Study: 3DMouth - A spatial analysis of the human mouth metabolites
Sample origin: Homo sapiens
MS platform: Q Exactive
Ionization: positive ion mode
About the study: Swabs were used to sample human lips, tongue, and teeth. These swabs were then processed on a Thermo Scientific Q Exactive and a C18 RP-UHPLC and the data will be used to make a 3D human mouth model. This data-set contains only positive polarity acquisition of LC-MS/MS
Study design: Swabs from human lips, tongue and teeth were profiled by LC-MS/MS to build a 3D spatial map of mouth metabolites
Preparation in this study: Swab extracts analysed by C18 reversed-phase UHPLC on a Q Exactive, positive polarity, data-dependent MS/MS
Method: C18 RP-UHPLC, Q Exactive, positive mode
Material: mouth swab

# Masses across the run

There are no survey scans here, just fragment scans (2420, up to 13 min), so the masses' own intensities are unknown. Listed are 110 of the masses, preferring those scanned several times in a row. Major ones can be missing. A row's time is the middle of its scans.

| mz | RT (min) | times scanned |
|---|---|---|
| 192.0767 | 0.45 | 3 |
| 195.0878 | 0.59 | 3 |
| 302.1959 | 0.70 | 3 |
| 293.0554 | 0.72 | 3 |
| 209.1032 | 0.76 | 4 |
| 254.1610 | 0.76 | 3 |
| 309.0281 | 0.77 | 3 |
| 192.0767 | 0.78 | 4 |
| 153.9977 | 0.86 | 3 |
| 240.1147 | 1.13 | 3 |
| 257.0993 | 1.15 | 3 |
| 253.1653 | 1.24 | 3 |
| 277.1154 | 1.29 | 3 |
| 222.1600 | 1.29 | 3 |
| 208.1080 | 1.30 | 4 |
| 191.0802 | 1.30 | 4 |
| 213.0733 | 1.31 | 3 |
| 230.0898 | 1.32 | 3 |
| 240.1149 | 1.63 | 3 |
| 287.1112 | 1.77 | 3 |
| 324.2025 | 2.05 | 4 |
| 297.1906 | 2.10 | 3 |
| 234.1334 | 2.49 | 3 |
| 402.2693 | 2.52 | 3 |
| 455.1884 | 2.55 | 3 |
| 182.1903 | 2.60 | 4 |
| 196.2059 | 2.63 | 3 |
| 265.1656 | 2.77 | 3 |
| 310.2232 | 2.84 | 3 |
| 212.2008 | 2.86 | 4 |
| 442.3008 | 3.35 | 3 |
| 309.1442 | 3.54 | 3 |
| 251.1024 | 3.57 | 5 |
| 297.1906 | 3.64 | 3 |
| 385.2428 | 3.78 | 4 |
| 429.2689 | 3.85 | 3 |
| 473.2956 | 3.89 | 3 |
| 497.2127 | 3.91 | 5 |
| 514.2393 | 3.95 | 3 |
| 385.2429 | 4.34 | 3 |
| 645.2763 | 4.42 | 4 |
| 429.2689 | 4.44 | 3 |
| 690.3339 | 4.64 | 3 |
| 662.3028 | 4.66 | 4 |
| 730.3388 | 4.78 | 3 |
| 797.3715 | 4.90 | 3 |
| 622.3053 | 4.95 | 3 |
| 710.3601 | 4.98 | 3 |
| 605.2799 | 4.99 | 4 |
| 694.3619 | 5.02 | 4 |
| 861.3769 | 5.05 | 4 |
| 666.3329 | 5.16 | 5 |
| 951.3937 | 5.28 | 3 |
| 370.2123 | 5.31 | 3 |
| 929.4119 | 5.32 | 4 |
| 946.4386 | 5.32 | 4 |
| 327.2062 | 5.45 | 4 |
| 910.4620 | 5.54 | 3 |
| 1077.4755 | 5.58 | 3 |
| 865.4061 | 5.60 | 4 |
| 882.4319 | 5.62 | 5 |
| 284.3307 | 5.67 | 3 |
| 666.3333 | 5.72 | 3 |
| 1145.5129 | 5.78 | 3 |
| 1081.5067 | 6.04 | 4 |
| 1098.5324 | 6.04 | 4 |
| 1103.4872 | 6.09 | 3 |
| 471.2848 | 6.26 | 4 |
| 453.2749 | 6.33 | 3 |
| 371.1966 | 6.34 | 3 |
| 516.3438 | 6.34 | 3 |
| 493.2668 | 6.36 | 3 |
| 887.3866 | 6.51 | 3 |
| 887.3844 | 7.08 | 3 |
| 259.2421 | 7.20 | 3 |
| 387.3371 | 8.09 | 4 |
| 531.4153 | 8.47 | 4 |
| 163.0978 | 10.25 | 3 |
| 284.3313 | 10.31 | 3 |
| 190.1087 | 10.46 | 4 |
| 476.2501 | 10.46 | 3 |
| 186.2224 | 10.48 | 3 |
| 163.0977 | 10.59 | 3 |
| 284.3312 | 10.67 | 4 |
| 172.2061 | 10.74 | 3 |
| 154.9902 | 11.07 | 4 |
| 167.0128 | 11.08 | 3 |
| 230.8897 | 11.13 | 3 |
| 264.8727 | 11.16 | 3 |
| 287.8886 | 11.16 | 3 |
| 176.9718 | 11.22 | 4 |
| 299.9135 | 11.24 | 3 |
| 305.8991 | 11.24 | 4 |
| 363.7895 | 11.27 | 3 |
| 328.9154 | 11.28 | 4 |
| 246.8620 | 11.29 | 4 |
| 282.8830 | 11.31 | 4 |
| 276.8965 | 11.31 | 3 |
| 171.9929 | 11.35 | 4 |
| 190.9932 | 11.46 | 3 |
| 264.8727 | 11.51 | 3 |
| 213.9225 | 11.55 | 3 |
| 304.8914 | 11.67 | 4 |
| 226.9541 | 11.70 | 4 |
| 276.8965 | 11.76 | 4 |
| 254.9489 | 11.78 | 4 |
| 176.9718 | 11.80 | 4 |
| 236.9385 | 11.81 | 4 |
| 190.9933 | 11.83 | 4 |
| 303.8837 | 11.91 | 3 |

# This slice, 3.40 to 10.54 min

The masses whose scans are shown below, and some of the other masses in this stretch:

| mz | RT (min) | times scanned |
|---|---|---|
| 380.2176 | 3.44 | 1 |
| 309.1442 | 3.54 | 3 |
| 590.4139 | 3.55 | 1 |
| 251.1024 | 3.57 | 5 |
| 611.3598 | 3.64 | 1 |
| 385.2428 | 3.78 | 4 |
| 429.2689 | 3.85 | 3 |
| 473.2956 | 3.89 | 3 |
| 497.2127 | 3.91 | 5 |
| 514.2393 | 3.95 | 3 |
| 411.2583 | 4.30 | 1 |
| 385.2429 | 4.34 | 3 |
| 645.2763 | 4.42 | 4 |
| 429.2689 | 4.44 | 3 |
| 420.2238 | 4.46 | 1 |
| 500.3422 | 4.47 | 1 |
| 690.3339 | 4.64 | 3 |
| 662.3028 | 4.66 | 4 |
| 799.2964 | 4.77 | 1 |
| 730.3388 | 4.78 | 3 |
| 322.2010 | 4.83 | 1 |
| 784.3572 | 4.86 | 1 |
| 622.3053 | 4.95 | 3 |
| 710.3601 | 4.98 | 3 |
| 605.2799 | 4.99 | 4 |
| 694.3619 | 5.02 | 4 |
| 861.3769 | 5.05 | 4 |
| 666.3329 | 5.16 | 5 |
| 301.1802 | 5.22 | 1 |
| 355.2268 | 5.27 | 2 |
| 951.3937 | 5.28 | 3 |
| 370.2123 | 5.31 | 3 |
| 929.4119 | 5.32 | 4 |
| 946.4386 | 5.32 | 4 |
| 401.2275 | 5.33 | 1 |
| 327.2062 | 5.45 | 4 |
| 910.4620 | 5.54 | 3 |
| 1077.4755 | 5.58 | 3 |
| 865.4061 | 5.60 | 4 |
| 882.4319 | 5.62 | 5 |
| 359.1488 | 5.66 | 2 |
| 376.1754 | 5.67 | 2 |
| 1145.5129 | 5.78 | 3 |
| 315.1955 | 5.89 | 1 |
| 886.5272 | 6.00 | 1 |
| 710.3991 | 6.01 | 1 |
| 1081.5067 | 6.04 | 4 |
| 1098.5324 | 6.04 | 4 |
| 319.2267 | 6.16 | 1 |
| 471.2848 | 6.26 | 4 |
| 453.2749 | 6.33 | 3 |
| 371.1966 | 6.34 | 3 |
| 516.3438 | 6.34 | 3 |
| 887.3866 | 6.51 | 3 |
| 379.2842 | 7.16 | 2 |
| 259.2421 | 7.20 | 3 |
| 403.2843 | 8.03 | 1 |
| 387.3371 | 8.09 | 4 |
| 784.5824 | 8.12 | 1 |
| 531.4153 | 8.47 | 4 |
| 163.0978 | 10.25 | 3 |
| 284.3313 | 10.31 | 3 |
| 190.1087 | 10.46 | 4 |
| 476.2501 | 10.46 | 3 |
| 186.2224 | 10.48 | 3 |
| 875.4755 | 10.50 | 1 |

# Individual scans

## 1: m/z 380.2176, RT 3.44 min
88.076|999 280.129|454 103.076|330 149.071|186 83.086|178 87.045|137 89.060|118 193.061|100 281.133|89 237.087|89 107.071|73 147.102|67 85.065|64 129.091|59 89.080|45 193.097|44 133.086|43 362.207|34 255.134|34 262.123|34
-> Ion formula probably C19H30N3O5+.
Assigned peaks: m/z 83.086 C6H11+; m/z 85.065 C5H9O+; m/z 87.045 C4H7O2+; m/z 88.076 C4H10NO+; m/z 103.076 C5H11O2+; m/z 107.071 C4H11O3+; m/z 129.091 C7H13O2+; m/z 147.102 C7H15O3+; m/z 149.071 C8H9N2O+; m/z 193.061 C9H9N2O3+; m/z 193.097 C10H13N2O2+; m/z 237.087 C11H13N2O4+; m/z 280.129 C13H18N3O4+

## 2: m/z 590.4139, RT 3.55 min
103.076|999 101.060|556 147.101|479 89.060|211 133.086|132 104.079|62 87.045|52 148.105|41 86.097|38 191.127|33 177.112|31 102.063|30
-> Low-mass fragments fit 89.060 C4H9O2+, 87.045 C4H7O2+. Commonly read as 89.060 (polyethylene glycol unit), though other structures fit. Formula: undetermined. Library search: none.

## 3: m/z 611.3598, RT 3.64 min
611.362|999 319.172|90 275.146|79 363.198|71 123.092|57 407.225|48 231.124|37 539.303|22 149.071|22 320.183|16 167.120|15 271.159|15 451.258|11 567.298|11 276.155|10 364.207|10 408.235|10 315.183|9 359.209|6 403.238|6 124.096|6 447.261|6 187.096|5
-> Likely formula C27H56O13 ([M+Na]+, ion C27H56NaO13+). Class: Organooxygen compounds. Another ion of the same compound would help confirm this.
Assigned peaks: m/z 231.124 C11H19O5+; m/z 275.146 C11H24NaO6+; m/z 315.183 C16H27O6+; m/z 363.198 C15H32NaO8+; m/z 407.225 C17H36NaO9+; m/z 447.261 C20H40NaO9+; m/z 567.298 C24H48NaO13+ (C3H8 lost); m/z 611.362 C27H56NaO13+ (precursor)

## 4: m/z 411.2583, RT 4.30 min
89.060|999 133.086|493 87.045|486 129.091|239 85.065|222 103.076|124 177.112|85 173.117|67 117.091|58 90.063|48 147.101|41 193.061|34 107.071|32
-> Likely formula C19H38O9 ([M+H]+, ion C19H39O9+). Class: Organooxygen compounds.
Chance of each structure for C19H38O9 [M+H]+: C=CCOCCOCCOCCOCCOCCOCCOCCOCCO: 41%; C=C(C)OCCOCCOCCOCCOCCOCCOCCOCCO: 5%; not listed: 54%
Assigned peaks: m/z 85.065 C5H9O+; m/z 87.045 C4H7O2+; m/z 89.060 C4H9O2+; m/z 103.076 C5H11O2+; m/z 117.091 C6H13O2+; m/z 129.091 C7H13O2+; m/z 147.101 C7H15O3+; m/z 173.117 C9H17O3+; m/z 177.112 C8H17O4+

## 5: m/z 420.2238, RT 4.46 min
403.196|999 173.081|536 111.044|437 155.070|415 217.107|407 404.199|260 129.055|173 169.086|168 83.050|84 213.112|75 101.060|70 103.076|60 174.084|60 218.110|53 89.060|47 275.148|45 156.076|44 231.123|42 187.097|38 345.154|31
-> Likely formula C19H30O9 ([M+NH4]+, ion C19H34NO9+).
Assigned peaks: m/z 83.050 C5H7O+; m/z 89.060 C4H9O2+; m/z 101.060 C5H9O2+; m/z 103.076 C5H11O2+; m/z 111.044 C6H7O2+; m/z 129.055 C6H9O3+; m/z 169.086 C9H13O3+; m/z 173.081 C8H13O4+; m/z 213.112 C11H17O4+; m/z 217.107 C10H17O5+; m/z 231.123 C11H19O5+; m/z 275.148 C13H23O6+; m/z 403.196 C19H31O9+ (NH3 lost)

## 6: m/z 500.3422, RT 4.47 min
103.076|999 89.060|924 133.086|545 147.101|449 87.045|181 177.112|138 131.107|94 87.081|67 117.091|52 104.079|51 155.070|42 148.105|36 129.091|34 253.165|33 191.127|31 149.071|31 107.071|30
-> Ion formula probably C23H50NO10+. The call may need more than this one scan.
Assigned peaks: m/z 87.045 C4H7O2+; m/z 87.081 C5H11O+; m/z 89.060 C4H9O2+; m/z 103.076 C5H11O2+; m/z 117.091 C6H13O2+; m/z 131.107 C7H15O2+; m/z 147.101 C7H15O3+; m/z 177.112 C8H17O4+

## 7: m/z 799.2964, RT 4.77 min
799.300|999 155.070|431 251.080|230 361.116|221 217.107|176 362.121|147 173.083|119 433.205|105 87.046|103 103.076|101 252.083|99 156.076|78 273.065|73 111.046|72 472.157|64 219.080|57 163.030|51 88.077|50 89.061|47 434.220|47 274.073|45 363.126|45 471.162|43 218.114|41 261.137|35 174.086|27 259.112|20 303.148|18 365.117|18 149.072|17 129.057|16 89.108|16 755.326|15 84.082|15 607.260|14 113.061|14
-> Low-mass fragments fit 111.046 C6H7O2+, 89.061 C4H9O2+, 88.077 C4H10NO+, 87.046 C4H7O2+. Formula: undetermined. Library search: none.

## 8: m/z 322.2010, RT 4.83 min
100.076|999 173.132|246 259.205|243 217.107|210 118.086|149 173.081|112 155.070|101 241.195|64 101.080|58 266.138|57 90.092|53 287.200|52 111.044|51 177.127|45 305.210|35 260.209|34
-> Likely formula C18H27NO4 ([M+H]+, ion C18H28NO4+).
Assigned peaks: m/z 90.092 C4H12NO+; m/z 100.076 C5H10NO+; m/z 111.044 C6H7O2+; m/z 118.086 C5H12NO2+; m/z 173.081 C8H13O4+; m/z 173.132 C13H17+; m/z 177.127 C12H17O+; m/z 266.138 C14H20NO4+ (C4H8 lost)

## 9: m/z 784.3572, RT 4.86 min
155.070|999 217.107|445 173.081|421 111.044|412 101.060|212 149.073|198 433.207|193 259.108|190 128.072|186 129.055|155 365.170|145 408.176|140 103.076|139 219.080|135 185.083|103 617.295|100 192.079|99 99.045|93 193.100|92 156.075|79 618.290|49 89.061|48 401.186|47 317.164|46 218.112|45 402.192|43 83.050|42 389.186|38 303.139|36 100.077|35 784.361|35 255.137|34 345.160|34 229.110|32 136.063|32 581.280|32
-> Low-mass fragments fit 128.072 C6H10NO2+, 99.045 C5H7O2+. Formula: undetermined. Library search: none.

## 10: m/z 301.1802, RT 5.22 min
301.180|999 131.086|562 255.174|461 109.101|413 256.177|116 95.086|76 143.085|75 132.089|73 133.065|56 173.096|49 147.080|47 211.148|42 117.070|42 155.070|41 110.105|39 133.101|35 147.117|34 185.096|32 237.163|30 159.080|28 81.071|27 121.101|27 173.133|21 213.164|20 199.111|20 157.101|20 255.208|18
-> Likely formula C19H24O3 ([M+H]+, ion C19H25O3+). Class: Prenol lipids.
Chance of each structure for C19H24O3 [M+H]+: Angustanoic acid G, CC(=O)c1ccc2c(c1)CCC1C(C)(C(=O)O)CCCC21C: 49%; not listed: 51%
Assigned peaks: m/z 81.071 C6H9+; m/z 95.086 C7H11+; m/z 109.101 C8H13+; m/z 117.070 C9H9+; m/z 121.101 C9H13+; m/z 131.086 C10H11+; m/z 133.065 C9H9O+; m/z 143.085 C11H11+; m/z 147.080 C10H11O+; m/z 147.117 C11H15+; m/z 159.080 C11H11O+; m/z 173.096 C12H13O+; m/z 185.096 C13H13O+; m/z 211.148 C16H19+ (C3H6O3 lost); m/z 237.163 C18H21+ (CH2O2 + H2O lost); m/z 255.174 C18H23O+ (CH2O2 lost); m/z 301.180 C19H25O3+ (precursor)

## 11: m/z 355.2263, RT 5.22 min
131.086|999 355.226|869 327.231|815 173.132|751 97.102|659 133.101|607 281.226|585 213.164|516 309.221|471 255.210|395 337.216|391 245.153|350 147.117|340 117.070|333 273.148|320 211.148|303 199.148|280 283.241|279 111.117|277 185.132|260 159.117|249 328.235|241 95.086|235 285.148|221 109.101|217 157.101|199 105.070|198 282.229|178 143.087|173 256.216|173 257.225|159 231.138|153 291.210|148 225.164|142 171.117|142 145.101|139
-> The ion is C23H31O3+.
Assigned peaks: m/z 95.086 C7H11+; m/z 97.102 C7H13+; m/z 105.070 C8H9+; m/z 109.101 C8H13+; m/z 111.117 C8H15+; m/z 117.070 C9H9+; m/z 131.086 C10H11+; m/z 143.087 C11H11+; m/z 145.101 C11H13+; m/z 147.117 C11H15+; m/z 157.101 C12H13+; m/z 159.117 C12H15+; m/z 171.117 C13H15+; m/z 173.132 C13H17+; m/z 185.132 C14H17+; m/z 199.148 C15H19+; m/z 211.148 C16H19+; m/z 213.164 C16H21+; m/z 225.164 C17H21+; m/z 231.138 C15H19O2+; m/z 245.153 C16H21O2+; m/z 255.210 C19H27+; m/z 257.225 C19H29+ (C4H2O3 lost); m/z 273.148 C17H21O3+ (C6H10 lost); m/z 281.226 C21H29+ (C2H2O3 lost); m/z 283.241 C21H31+ (C2O3 lost); m/z 285.148 C18H21O3+ (C5H10 lost); m/z 291.210 C22H27+ (CH2O2 + H2O lost); m/z 309.221 C22H29O+ (CH2O2 lost); m/z 327.231 C22H31O2+ (CO lost); m/z 337.216 C23H29O2+ (H2O lost); m/z 355.226 C23H31O3+ (precursor)

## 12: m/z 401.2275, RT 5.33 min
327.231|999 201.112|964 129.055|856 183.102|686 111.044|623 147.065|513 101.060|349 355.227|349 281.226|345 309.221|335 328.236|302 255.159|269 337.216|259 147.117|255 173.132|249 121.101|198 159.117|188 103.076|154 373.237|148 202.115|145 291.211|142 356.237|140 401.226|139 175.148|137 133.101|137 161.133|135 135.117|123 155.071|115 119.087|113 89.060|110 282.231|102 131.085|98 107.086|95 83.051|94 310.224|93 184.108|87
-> Low-mass fragments fit 135.117 C10H15+, 107.086 C8H11+, 89.060 C4H9O2+, 83.051 C5H7O+. Candidate ion formulas, none certain: C19H33N2O7+, score 0.26. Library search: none.

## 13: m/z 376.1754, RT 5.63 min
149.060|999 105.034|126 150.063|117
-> C20H22O6, seen as [M+NH4]+; assigned to Triethylene glycol dibenzoate, O=C(OCCOCCOCCOC(=O)c1ccccc1)c1ccccc1. Class: Benzene and substituted derivatives.
Chance of each structure for C20H22O6 [M+NH4]+: Triethylene glycol dibenzoate, O=C(OCCOCCOCCOC(=O)c1ccccc1)c1ccccc1: 97%; not listed: 3%
Assigned peaks: m/z 105.034 C7H5O+ benzoyl; m/z 149.060 C9H9O2+ (*CCOC(=O)c1ccccc1)

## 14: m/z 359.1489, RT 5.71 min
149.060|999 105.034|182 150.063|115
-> Elutes with scan 13, and together they fit one molecule, C20H22O6, as [M+NH4]+ there and [M+H]+ here. Likely Triethylene glycol dibenzoate, O=C(OCCOCCOCCOC(=O)c1ccccc1)c1ccccc1 (C20H22O6, [M+H]+).
Chance of each structure for C20H22O6 [M+H]+: Triethylene glycol dibenzoate, O=C(OCCOCCOCCOC(=O)c1ccccc1)c1ccccc1: 89%; not listed: 11%
Assigned peaks: m/z 105.034 C7H5O+ benzoyl; m/z 149.060 C9H9O2+ (*CCOC(=O)c1ccccc1)

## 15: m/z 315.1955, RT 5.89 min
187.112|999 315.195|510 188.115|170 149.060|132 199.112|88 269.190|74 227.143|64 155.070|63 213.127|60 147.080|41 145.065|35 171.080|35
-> Level 2: 1,4a-dimethyl-9-oxo-7-propan-2-yl-3,4,10,10a-tetrahydro-2H-phenanthrene-1-carboxylic acid | C20H26O3 | [M+H]+ | CC(C)c1ccc2c(c1)C(=O)CC1C(C)(C(=O)O)CCCC21C.
Assigned peaks: m/z 145.065 C10H9O+; m/z 147.080 C10H11O+; m/z 171.080 C12H11O+; m/z 187.112 C13H15O+; m/z 199.112 C14H15O+; m/z 213.127 C15H17O+; m/z 227.143 C16H19O+ (C4H8O2 lost); m/z 269.190 C19H25O+ (CH2O2 lost); m/z 315.195 C20H27O3+ (precursor)

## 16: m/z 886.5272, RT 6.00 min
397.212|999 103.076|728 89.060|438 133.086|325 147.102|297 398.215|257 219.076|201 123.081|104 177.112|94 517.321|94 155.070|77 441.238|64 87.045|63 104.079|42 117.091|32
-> Ion formula probably C44H76N3O15+.
Assigned peaks: m/z 87.045 C4H7O2+; m/z 89.060 C4H9O2+; m/z 103.076 C5H11O2+; m/z 123.081 C8H11O+; m/z 147.102 C7H15O3+; m/z 177.112 C8H17O4+; m/z 219.076 C11H11N2O3+; m/z 397.212 C23H29N2O4+

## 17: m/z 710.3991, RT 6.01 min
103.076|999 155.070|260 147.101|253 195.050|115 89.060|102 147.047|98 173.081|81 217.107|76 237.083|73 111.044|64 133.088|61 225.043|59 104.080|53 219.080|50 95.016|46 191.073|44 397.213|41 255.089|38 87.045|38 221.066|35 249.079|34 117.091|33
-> Best formula C41H49F2N7O2 as [M+H]+; not identified further.
Assigned peaks: m/z 103.076 C5H11O2+; m/z 111.044 C6H7O2+; m/z 147.047 C4H5F2N4+

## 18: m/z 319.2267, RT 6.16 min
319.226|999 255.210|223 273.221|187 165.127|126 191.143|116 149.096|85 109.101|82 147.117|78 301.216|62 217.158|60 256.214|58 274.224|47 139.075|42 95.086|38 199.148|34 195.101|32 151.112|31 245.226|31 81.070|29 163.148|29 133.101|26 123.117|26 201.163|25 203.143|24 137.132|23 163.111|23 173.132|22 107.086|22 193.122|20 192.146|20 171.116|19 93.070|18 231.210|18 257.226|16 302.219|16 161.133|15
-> Level 3: related to the [M+H-H2O]+ ion of 7-hydroxy-1,4a-dimethyl-9-oxo-7-propan-2-yl-2,3,4,4b,5,6,10,10a-octahydrophenanthrene-1-carboxylic acid, CC(C)C1(O)C=C2C(=O)CC3C(C)(C(=O)O)CCCC3(C)C2CC1, with +H2 (+2.0157 Da). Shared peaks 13, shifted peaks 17. Ion formula C20H31O3+. Probably two more hydrogens (a reduced form); the site is not known. The link is tentative.
Assigned peaks: m/z 81.070 C6H9+; m/z 93.070 C7H9+; m/z 95.086 C7H11+; m/z 107.086 C8H11+; m/z 109.101 C8H13+; m/z 123.117 C9H15+; m/z 137.132 C10H17+; m/z 139.075 C8H11O2+; m/z 147.117 C11H15+; m/z 149.096 C10H13O+; m/z 151.112 C10H15O+; m/z 161.133 C12H17+; m/z 163.111 C11H15O+; m/z 163.148 C12H19+; m/z 165.127 C11H17O+; m/z 173.132 C13H17+; m/z 191.143 C13H19O+; m/z 199.148 C15H19+; m/z 201.163 C15H21+; m/z 203.143 C14H19O+; m/z 217.158 C15H21O+; m/z 231.210 C17H27+ (C3H4O3 lost); m/z 245.226 C18H29+ (C2H2O3 lost); m/z 255.210 C19H27+ (CH2O2 + H2O lost); m/z 273.221 C19H29O+ (CH2O2 lost); m/z 301.216 C20H29O2+ (H2O lost); m/z 319.226 C20H31O3+ (precursor)

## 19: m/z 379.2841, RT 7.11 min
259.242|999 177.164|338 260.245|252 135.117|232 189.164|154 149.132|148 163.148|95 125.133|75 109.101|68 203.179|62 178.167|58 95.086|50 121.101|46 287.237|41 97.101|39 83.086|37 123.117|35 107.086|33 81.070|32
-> Likely formula C23H38O4 ([M+H]+, ion C23H39O4+).
Assigned peaks: m/z 95.086 C7H11+; m/z 109.101 C8H13+; m/z 121.101 C9H13+; m/z 125.133 C9H17+; m/z 135.117 C10H15+; m/z 149.132 C11H17+; m/z 163.148 C12H19+; m/z 177.164 C13H21+; m/z 189.164 C14H21+; m/z 203.179 C15H23+; m/z 259.242 C19H31+; m/z 287.237 C20H31O+ (C3H8O3 lost)

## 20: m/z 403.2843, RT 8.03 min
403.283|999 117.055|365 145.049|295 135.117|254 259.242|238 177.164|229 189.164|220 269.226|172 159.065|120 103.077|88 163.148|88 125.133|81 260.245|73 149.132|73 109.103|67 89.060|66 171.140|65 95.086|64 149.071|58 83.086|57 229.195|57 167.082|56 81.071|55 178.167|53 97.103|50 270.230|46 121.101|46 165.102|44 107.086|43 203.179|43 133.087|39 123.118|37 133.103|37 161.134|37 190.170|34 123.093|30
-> The ion is C25H39O4+.
Assigned peaks: m/z 81.071 C6H9+; m/z 83.086 C6H11+; m/z 95.086 C7H11+; m/z 97.103 C7H13+; m/z 103.077 C5H11O2+; m/z 107.086 C8H11+; m/z 109.103 C8H13+; m/z 117.055 C5H9O3+; m/z 121.101 C9H13+; m/z 123.118 C9H15+; m/z 125.133 C9H17+; m/z 135.117 C10H15+; m/z 145.049 C6H9O4+; m/z 149.132 C11H17+; m/z 159.065 C7H11O4+; m/z 163.148 C12H19+; m/z 177.164 C13H21+; m/z 189.164 C14H21+; m/z 203.179 C15H23+; m/z 229.195 C17H25+; m/z 259.242 C19H31+; m/z 269.226 C20H29+; m/z 403.283 C25H39O4+ (precursor)

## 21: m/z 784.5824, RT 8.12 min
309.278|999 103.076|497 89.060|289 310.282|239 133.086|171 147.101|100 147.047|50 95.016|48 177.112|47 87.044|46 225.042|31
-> Likely formula C40H78O13 ([M+NH4]+, ion C40H82NO13+).
Chance of each structure for C40H78O13 [M+NH4]+: CCCCCCCCC=CCCCCCCCC(=O)OCCOCCOCCOCCOCCOCCOCCOCCOCCOCCOCCO (in silico): 20%; not listed: 80%
Assigned peaks: m/z 87.044 C4H7O2+; m/z 89.060 C4H9O2+; m/z 103.076 C5H11O2+; m/z 147.101 C7H15O3+; m/z 177.112 C8H17O4+; m/z 309.278 C20H37O2+

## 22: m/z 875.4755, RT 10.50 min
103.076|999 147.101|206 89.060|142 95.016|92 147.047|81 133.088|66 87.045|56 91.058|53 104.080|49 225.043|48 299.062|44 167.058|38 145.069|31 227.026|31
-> Low-mass fragments fit 89.060 C4H9O2+, 87.045 C4H7O2+. Formula: undetermined. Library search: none.

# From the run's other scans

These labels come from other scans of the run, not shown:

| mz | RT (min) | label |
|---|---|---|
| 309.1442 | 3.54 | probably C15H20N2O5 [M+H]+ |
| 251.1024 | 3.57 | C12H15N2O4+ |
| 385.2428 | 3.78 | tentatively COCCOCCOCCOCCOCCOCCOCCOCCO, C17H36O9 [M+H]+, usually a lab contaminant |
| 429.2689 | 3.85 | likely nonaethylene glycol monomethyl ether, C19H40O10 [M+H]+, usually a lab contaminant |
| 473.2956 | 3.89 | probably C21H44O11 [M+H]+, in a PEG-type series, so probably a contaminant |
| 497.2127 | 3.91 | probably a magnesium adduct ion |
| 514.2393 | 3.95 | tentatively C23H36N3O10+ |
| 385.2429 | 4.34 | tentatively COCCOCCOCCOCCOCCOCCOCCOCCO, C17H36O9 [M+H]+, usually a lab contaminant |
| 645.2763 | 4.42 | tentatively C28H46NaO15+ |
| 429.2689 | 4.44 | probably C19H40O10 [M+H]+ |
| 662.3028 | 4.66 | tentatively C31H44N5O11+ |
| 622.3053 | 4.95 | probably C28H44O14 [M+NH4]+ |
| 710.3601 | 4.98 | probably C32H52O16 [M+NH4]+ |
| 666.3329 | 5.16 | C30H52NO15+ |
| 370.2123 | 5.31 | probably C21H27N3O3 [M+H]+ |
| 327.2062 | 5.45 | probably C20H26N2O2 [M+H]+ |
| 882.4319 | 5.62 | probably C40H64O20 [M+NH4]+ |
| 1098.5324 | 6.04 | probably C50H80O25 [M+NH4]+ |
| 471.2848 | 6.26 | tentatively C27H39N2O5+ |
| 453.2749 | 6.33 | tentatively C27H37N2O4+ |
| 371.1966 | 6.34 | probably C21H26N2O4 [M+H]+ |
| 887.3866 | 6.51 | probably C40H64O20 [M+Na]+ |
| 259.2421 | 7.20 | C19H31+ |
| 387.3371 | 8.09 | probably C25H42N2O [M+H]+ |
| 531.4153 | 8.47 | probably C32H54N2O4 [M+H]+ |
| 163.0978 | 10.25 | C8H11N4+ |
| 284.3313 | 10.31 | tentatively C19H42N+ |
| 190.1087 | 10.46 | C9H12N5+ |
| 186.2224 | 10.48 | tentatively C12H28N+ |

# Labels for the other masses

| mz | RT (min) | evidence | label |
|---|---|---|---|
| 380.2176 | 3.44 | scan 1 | tentatively C19H30N3O5+ |
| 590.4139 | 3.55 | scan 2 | unknown |
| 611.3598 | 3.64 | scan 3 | probably C27H56O13 [M+Na]+ |
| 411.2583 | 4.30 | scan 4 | probably C19H38O9 [M+H]+ |
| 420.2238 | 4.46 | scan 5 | probably C19H30O9 [M+NH4]+ |
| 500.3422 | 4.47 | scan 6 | tentatively C23H50NO10+ |
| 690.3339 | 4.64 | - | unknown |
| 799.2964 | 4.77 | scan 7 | unknown |
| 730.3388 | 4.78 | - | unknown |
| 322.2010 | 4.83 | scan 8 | probably C18H27NO4 [M+H]+ |
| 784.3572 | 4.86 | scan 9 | unknown |
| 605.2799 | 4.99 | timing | probably [M+H]+ of the molecule that gives 622.3053 (C28H44O14) |
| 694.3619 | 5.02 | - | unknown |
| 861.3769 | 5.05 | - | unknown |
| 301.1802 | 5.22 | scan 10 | probably C19H24O3 [M+H]+ |
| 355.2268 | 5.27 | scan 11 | C23H31O3+ |
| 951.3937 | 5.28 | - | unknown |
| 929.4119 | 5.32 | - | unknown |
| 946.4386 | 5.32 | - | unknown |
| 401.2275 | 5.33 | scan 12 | unknown |
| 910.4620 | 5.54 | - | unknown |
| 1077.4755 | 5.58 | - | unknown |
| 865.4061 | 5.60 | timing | probably [M+H]+ of the molecule that gives 882.4319 (C40H64O20) |
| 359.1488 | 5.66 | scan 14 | likely Triethylene glycol dibenzoate, C20H22O6 [M+H]+, usually a lab contaminant |
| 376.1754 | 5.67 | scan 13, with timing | probably [M+NH4]+ of the molecule that gives 359.1488 (likely Triethylene glycol dibenzoate), usually a lab contaminant |
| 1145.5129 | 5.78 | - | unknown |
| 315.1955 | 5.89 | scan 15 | putatively 1,4a-dimethyl-9-oxo-7-propan-2-yl-3,4,10,10a-tetrahydro-2H-phenanthrene-1-carboxylic acid, C20H26O3 [M+H]+ |
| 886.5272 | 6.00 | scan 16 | tentatively C44H76N3O15+ |
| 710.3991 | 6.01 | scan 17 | probably C41H49F2N7O2 [M+H]+ |
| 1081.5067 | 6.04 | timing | probably [M+H]+ of the molecule that gives 1098.5324 (C50H80O25) |
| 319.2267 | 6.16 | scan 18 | C20H31O3+ |
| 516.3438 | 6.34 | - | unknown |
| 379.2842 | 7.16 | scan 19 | probably C23H38O4 [M+H]+ |
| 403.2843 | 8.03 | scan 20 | C25H39O4+ |
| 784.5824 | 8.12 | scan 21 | probably C40H78O13 [M+NH4]+ |
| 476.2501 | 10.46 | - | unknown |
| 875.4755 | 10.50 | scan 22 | unknown |

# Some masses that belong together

- At 4.95 min, 2 masses probably come from one molecule, C28H44O14: 622.3053 [M+NH4]+ and 605.2799 [M+H]+.
- At 5.62 min, 2 masses probably come from one molecule, C40H64O20: 882.4319 [M+NH4]+ and 865.4061 [M+H]+.
- At 5.66 min, 2 masses probably come from one molecule, likely Triethylene glycol dibenzoate (C20H22O6), usually a lab contaminant: 359.1488 [M+H]+ and 376.1754 [M+NH4]+.
- At 6.04 min, 2 masses probably come from one molecule, C50H80O25: 1098.5324 [M+NH4]+ and 1081.5067 [M+H]+.